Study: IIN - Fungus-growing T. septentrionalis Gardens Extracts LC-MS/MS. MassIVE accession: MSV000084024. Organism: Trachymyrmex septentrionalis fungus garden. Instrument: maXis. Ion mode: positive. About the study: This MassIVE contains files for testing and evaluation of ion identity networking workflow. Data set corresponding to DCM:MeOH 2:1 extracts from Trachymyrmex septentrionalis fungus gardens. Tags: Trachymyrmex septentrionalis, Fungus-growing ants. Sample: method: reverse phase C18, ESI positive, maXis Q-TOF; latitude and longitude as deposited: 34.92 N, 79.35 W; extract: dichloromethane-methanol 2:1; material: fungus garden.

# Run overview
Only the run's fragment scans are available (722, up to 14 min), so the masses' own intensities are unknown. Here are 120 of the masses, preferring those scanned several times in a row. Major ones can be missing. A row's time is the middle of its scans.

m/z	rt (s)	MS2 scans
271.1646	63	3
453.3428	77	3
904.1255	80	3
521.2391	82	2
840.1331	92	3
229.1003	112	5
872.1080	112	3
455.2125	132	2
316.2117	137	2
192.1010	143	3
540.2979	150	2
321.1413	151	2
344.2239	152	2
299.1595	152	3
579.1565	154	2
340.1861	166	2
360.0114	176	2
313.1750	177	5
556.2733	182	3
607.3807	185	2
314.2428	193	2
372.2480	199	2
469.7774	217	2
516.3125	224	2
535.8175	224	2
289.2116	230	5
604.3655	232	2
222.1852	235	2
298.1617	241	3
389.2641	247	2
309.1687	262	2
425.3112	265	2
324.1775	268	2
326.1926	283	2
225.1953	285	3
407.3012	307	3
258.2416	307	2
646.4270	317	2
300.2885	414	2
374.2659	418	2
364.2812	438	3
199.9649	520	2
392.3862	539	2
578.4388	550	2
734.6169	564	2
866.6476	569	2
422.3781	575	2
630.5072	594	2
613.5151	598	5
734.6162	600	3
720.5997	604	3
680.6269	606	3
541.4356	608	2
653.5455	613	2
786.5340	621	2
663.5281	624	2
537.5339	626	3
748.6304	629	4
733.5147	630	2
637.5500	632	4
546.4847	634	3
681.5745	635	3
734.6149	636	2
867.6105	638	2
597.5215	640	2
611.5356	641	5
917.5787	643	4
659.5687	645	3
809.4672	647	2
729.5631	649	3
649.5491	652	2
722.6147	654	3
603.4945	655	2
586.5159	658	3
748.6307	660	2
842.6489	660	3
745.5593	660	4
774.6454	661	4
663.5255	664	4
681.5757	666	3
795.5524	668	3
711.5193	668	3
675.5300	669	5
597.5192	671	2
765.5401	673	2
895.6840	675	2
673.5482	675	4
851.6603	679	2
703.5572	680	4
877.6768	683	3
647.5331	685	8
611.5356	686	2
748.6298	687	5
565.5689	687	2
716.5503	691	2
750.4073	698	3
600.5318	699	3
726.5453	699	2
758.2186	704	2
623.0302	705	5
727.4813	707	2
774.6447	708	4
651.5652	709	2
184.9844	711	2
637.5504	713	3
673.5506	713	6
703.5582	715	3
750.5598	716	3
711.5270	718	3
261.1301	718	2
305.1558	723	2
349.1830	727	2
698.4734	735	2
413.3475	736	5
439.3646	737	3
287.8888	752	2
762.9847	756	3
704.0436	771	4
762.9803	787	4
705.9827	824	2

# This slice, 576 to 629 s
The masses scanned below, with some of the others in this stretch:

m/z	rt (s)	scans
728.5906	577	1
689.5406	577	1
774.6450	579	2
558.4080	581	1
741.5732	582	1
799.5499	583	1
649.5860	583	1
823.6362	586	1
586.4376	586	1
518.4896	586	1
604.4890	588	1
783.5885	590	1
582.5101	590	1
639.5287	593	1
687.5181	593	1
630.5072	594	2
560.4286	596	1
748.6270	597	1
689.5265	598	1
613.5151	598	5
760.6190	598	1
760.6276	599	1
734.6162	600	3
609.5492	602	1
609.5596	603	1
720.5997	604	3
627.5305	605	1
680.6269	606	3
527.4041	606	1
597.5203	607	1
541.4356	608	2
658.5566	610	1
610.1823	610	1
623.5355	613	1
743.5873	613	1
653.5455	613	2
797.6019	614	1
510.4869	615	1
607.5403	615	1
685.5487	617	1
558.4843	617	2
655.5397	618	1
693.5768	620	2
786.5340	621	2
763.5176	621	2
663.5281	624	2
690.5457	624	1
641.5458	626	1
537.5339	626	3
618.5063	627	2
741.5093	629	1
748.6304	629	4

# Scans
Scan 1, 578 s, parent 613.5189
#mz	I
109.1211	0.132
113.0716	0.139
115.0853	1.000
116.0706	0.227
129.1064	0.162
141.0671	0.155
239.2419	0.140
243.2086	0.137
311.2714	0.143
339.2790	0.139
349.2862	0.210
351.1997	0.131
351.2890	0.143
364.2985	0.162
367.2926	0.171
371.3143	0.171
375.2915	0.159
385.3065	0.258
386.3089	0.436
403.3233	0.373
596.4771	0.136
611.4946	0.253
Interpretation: Fragments with one fitting formula: 116.0706 C5H10NO2+, 115.0853 C5H11N2O+, 113.0716 C5H9N2O+.

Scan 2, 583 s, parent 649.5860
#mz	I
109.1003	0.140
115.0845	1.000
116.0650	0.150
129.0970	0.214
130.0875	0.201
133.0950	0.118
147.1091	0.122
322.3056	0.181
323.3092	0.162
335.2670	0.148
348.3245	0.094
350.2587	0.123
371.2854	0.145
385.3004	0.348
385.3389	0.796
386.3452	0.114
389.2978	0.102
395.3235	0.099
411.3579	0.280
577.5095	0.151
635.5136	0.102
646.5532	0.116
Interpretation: Fragments with one fitting formula: 130.0875 C6H12NO2+.

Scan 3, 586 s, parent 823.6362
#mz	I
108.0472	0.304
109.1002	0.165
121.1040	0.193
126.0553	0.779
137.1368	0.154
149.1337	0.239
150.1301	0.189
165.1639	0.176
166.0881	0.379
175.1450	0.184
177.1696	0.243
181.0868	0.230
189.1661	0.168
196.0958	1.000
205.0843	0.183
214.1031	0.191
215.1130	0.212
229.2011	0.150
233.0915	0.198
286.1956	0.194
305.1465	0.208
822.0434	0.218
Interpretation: Fragments with one fitting formula: 165.1639 C12H21+, 149.1337 C11H17+.

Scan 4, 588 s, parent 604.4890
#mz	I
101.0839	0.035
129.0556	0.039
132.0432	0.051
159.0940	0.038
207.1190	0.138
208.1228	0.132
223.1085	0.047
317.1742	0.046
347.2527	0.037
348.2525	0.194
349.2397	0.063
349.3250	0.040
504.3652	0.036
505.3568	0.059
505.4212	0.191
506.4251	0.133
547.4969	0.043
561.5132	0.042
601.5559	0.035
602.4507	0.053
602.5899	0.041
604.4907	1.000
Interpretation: Tentative composition C35H67NNaO5+. Another ion of the same compound would help confirm this.

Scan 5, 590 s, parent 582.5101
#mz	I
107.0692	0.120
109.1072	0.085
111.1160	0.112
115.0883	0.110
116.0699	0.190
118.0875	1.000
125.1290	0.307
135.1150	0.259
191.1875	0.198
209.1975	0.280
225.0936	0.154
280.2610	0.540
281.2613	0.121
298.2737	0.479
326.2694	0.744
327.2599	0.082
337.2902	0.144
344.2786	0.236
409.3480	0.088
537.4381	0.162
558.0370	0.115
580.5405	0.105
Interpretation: Tentative composition C35H68NO5+.
Peaks: 107.0692 C4H11O3+ | 111.1160 C8H15+ | 116.0699 C5H10NO2+ | 118.0875 C5H12NO2+ | 280.2610 C18H34NO+ | 298.2737 C18H36NO2+ | 326.2694 C19H36NO3+ | 344.2786 C19H38NO4+

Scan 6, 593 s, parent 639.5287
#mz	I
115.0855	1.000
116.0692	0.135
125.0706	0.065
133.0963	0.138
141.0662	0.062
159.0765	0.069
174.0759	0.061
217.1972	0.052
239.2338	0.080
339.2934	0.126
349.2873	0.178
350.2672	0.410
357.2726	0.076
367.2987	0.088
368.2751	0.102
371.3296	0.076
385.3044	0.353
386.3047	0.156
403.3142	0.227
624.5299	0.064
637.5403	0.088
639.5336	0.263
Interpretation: Fragments with one fitting formula: 133.0963 C5H13N2O2+, 116.0692 C5H10NO2+, 115.0855 C5H11N2O+.

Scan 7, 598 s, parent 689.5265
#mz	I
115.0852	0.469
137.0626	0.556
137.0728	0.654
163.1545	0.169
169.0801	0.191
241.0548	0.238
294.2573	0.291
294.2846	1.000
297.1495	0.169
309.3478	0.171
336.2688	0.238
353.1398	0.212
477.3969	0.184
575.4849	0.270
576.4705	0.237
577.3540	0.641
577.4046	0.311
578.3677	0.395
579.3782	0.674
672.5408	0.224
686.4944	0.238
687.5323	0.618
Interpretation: Fragments with one fitting formula: 163.1545 C6H19N4O+, 115.0852 C5H11N2O+.

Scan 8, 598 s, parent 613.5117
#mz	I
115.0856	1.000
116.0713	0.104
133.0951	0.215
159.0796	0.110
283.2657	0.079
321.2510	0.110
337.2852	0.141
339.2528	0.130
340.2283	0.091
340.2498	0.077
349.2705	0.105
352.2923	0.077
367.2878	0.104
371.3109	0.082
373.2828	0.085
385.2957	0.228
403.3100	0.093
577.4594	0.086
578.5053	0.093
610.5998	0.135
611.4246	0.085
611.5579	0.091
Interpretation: Fragments with one fitting formula: 116.0713 C5H10NO2+, 115.0856 C5H11N2O+.

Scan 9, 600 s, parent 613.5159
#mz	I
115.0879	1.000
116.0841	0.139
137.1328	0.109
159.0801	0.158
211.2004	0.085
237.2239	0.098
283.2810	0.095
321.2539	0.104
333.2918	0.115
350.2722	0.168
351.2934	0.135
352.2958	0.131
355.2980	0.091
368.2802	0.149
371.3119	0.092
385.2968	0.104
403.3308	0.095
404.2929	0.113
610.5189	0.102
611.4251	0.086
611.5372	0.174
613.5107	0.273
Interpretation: Fragments with one fitting formula: 137.1328 C10H17+, 115.0879 C5H11N2O+.

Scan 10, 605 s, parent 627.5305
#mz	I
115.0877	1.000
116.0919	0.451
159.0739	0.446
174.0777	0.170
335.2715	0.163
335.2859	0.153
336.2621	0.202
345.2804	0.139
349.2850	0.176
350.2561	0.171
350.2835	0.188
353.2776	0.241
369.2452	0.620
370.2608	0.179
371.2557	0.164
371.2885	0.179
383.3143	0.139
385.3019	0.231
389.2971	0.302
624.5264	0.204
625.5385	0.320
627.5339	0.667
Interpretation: Fragments with one fitting formula: 115.0877 C5H11N2O+.

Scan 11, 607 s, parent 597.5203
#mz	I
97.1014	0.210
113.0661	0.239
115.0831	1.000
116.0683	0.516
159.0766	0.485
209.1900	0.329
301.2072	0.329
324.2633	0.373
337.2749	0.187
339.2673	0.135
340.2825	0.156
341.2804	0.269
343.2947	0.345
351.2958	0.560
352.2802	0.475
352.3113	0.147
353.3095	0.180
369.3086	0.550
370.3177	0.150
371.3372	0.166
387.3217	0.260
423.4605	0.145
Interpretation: Tentative composition C35H69N2O5+.

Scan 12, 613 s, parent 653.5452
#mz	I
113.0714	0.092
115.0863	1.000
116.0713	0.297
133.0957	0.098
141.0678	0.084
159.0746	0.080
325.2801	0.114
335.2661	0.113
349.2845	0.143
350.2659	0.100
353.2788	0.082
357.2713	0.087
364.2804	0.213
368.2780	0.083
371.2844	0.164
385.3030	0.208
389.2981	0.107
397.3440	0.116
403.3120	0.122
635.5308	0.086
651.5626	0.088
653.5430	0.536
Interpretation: Tentative composition C38H73N2O6+.
Peaks: 113.0714 C5H9N2O+ | 115.0863 C5H11N2O+ | 116.0713 C5H10NO2+ | 133.0957 C5H13N2O2+ | 349.2845 C21H37N2O2+ | 353.2788 C20H37N2O3+ | 368.2780 C21H38NO4+ | 385.3030 C21H41N2O4+ | 389.2981 C20H41N2O5+ | 397.3440 C23H45N2O3+ | 635.5308 C38H71N2O5+ loss of H2O | 653.5430 C38H73N2O6+ precursor

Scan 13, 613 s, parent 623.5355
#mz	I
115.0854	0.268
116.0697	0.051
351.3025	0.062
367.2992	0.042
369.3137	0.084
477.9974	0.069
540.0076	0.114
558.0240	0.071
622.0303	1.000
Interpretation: Fragments with one fitting formula: 116.0697 C5H10NO2+, 115.0854 C5H11N2O+.

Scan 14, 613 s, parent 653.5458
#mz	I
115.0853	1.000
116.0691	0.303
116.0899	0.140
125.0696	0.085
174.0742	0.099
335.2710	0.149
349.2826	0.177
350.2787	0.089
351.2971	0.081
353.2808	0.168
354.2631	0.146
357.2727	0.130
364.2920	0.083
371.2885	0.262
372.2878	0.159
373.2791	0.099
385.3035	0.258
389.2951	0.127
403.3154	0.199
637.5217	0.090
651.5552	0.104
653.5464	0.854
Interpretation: Fragments with one fitting formula: 115.0853 C5H11N2O+.

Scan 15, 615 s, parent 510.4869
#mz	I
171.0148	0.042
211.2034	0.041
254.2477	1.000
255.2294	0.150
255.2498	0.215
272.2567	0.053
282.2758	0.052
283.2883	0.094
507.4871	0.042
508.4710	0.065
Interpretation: Tentative formulas, best first: C32H64NO3+ 0.65. Top candidate: [M+H]+ of C32H63NO3. Under C32H64NO3+: peaks explained: 272.2567 C16H34NO2+, 254.2477 C16H32NO+.

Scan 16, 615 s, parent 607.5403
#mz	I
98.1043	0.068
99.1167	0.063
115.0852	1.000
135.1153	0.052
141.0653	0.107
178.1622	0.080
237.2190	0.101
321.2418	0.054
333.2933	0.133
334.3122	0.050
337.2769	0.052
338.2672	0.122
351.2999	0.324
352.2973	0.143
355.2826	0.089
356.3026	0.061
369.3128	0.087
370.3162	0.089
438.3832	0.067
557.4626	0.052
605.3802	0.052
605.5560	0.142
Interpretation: Tentative composition C37H71N2O4+.
Peaks: 99.1167 C7H15+ | 115.0852 C5H11N2O+ | 141.0653 C6H9N2O2+ | 321.2418 C20H33O3+ | 334.3122 C22H40NO+ | 338.2672 C20H36NO3+ | 351.2999 C21H39N2O2+ | 355.2826 C21H39O4+ | 369.3128 C21H41N2O3+

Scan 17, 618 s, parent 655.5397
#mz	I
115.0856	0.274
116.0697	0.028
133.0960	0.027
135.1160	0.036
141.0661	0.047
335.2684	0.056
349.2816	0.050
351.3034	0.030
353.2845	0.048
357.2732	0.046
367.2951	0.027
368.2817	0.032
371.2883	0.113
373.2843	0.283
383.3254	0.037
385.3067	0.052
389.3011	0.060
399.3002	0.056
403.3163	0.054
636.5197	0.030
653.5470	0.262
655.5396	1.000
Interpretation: Fragments with one fitting formula: 133.0960 C5H13N2O2+, 116.0697 C5H10NO2+, 115.0856 C5H11N2O+.

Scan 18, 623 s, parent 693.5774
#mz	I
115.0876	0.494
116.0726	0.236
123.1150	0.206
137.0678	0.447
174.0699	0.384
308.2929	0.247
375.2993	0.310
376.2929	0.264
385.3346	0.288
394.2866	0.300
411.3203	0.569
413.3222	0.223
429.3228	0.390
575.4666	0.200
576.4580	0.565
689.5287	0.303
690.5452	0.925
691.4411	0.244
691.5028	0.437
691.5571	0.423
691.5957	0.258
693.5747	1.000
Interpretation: Fragments with one fitting formula: 115.0876 C5H11N2O+.

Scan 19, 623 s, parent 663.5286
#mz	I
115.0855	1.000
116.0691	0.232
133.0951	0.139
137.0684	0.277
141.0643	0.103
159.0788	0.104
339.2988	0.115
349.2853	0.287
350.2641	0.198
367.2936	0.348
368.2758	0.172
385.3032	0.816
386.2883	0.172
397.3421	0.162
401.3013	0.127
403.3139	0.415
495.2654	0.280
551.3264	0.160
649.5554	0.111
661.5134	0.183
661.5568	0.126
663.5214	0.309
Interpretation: C37H72N2NaO6+; most likely C37H72N2O6 as [M+Na]+. No structure assigned. Likely class: Carboxylic acids and derivatives. Another ion of the same compound would help confirm this.
Peaks: 115.0855 C5H11N2O+ | 137.0684 C5H10N2NaO+ | 141.0643 C4H10N2NaO2+ | 159.0788 C9H12NaO+ | 350.2641 C19H37NNaO3+ | 368.2758 C19H39NNaO4+ | 403.3139 C21H43N2O5+ | 663.5214 C37H72N2NaO6+ precursor

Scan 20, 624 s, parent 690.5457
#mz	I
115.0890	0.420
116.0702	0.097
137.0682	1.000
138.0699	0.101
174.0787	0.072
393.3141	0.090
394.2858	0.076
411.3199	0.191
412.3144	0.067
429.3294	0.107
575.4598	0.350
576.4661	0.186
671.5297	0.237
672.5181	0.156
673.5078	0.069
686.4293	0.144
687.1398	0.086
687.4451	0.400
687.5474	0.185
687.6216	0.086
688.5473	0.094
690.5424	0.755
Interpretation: Fragments with one fitting formula: 116.0702 C5H10NO2+.

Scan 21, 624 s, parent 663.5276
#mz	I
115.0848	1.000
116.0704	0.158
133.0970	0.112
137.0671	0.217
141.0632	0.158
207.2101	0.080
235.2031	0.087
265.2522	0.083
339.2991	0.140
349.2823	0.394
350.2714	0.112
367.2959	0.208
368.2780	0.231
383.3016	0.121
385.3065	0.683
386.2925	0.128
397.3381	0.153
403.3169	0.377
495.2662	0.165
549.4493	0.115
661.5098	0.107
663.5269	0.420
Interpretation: C37H72N2NaO6+; most likely C37H72N2O6 as [M+Na]+. No structure assigned. Likely class: Carboxylic acids and derivatives. Another ion of the same compound would help confirm this.
Peaks: 116.0704 C5H10NO2+ | 133.0970 C5H13N2O2+ | 137.0671 C5H10N2NaO+ | 141.0632 C4H10N2NaO2+ | 207.2101 C15H27+ | 386.2925 C21H40NO5+ | 397.3381 C21H46N2NaO3+ | 663.5269 C37H72N2NaO6+ precursor

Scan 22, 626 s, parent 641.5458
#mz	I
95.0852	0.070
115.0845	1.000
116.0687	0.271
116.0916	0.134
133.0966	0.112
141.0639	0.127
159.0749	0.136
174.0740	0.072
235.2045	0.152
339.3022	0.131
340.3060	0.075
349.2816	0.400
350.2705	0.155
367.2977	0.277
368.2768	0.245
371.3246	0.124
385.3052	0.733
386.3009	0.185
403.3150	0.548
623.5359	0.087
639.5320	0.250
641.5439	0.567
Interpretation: Appears at about the same time as scan 19, and together they fit one molecule, C37H72N2O6, as [M+Na]+ there and [M+H]+ here. So this ion is probably C37H73N2O6+.
Peaks: 95.0852 C7H11+ | 133.0966 C5H13N2O2+ | 159.0749 C6H11N2O3+ | 235.2045 C16H27O+ | 350.2705 C21H36NO3+ | 367.2977 C21H39N2O3+ | 368.2768 C21H38NO4+ | 371.3246 C21H43N2O3+ | 385.3052 C21H41N2O4+ | 403.3150 C21H43N2O5+ | 623.5359 C37H71N2O5+ loss of H2O | 641.5439 C37H73N2O6+ precursor

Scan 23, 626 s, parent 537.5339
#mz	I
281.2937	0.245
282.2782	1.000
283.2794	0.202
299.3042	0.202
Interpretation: [M+H]+ of C34H68N2O2; a weak lead is N-[2-(hexadecanoylamino)ethyl]hexadecanamide, CCCCCCCCCCCCCCCC(=O)NCCNC(=O)CCCCCCCCCCCCCCC or something close to it. Likely class: Fatty Acyls.
Peaks: 281.2937 C18H37N2+ | 282.2782 C18H36NO+ | 299.3042 C18H39N2O+

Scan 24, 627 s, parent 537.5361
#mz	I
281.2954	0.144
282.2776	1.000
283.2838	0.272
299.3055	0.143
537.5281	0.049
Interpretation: [M+H]+ of C34H68N2O2; a weak lead is N-[2-(hexadecanoylamino)ethyl]hexadecanamide, CCCCCCCCCCCCCCCC(=O)NCCNC(=O)CCCCCCCCCCCCCCC or something close to it. Likely class: Fatty Acyls.
Peaks: 281.2954 C18H37N2+ | 282.2776 C18H36NO+ | 299.3055 C18H39N2O+

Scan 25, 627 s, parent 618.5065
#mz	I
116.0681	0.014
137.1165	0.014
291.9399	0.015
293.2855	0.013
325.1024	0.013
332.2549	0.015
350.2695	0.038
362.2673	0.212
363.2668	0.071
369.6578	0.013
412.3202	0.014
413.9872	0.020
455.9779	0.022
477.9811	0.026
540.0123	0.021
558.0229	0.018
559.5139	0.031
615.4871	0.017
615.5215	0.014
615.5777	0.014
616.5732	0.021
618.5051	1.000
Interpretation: Tentative composition C38H68NO5+.
Peaks: 293.2855 C20H37O+ | 350.2695 C21H36NO3+ | 362.2673 C22H36NO3+ | 618.5051 C38H68NO5+ precursor

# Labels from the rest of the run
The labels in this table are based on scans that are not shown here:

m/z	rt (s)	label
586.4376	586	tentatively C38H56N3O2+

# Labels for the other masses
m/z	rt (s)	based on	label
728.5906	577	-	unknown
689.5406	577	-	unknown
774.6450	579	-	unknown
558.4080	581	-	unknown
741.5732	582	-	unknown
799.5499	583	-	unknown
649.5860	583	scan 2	unknown
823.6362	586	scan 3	unknown
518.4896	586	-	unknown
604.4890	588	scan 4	tentatively C35H67NNaO5+
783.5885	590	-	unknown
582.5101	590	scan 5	tentatively C35H68NO5+
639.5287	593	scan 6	unknown
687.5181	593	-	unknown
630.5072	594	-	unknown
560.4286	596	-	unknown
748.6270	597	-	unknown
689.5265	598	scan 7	unknown
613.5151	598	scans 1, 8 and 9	unknown
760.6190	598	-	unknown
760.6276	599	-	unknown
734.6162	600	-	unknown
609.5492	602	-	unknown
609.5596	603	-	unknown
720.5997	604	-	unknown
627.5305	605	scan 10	unknown
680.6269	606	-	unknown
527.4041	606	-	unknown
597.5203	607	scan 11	tentatively C35H69N2O5+
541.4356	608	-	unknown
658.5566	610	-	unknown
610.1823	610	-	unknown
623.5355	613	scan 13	unknown
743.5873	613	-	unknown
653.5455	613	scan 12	tentatively C38H73N2O6+
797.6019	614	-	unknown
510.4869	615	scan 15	unknown
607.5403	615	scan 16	tentatively C37H71N2O4+
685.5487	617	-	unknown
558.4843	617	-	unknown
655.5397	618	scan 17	unknown
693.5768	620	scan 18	unknown
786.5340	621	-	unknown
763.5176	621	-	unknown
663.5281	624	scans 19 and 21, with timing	probably [M+Na]+ of the molecule that gives 641.5458 (C37H72N2O6)
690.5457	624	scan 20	unknown
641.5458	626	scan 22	probably C37H72N2O6 [M+H]+
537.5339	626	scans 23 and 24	tentatively N-[2-(hexadecanoylamino)ethyl]hexadecanamide or an isomer, C34H68N2O2 [M+H]+, usually a lab contaminant
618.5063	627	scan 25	tentatively C38H68NO5+
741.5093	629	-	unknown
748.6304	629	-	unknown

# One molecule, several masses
- At 626 s, 2 masses probably come from one molecule, C37H72N2O6: 641.5458 [M+H]+ and 663.5281 [M+Na]+.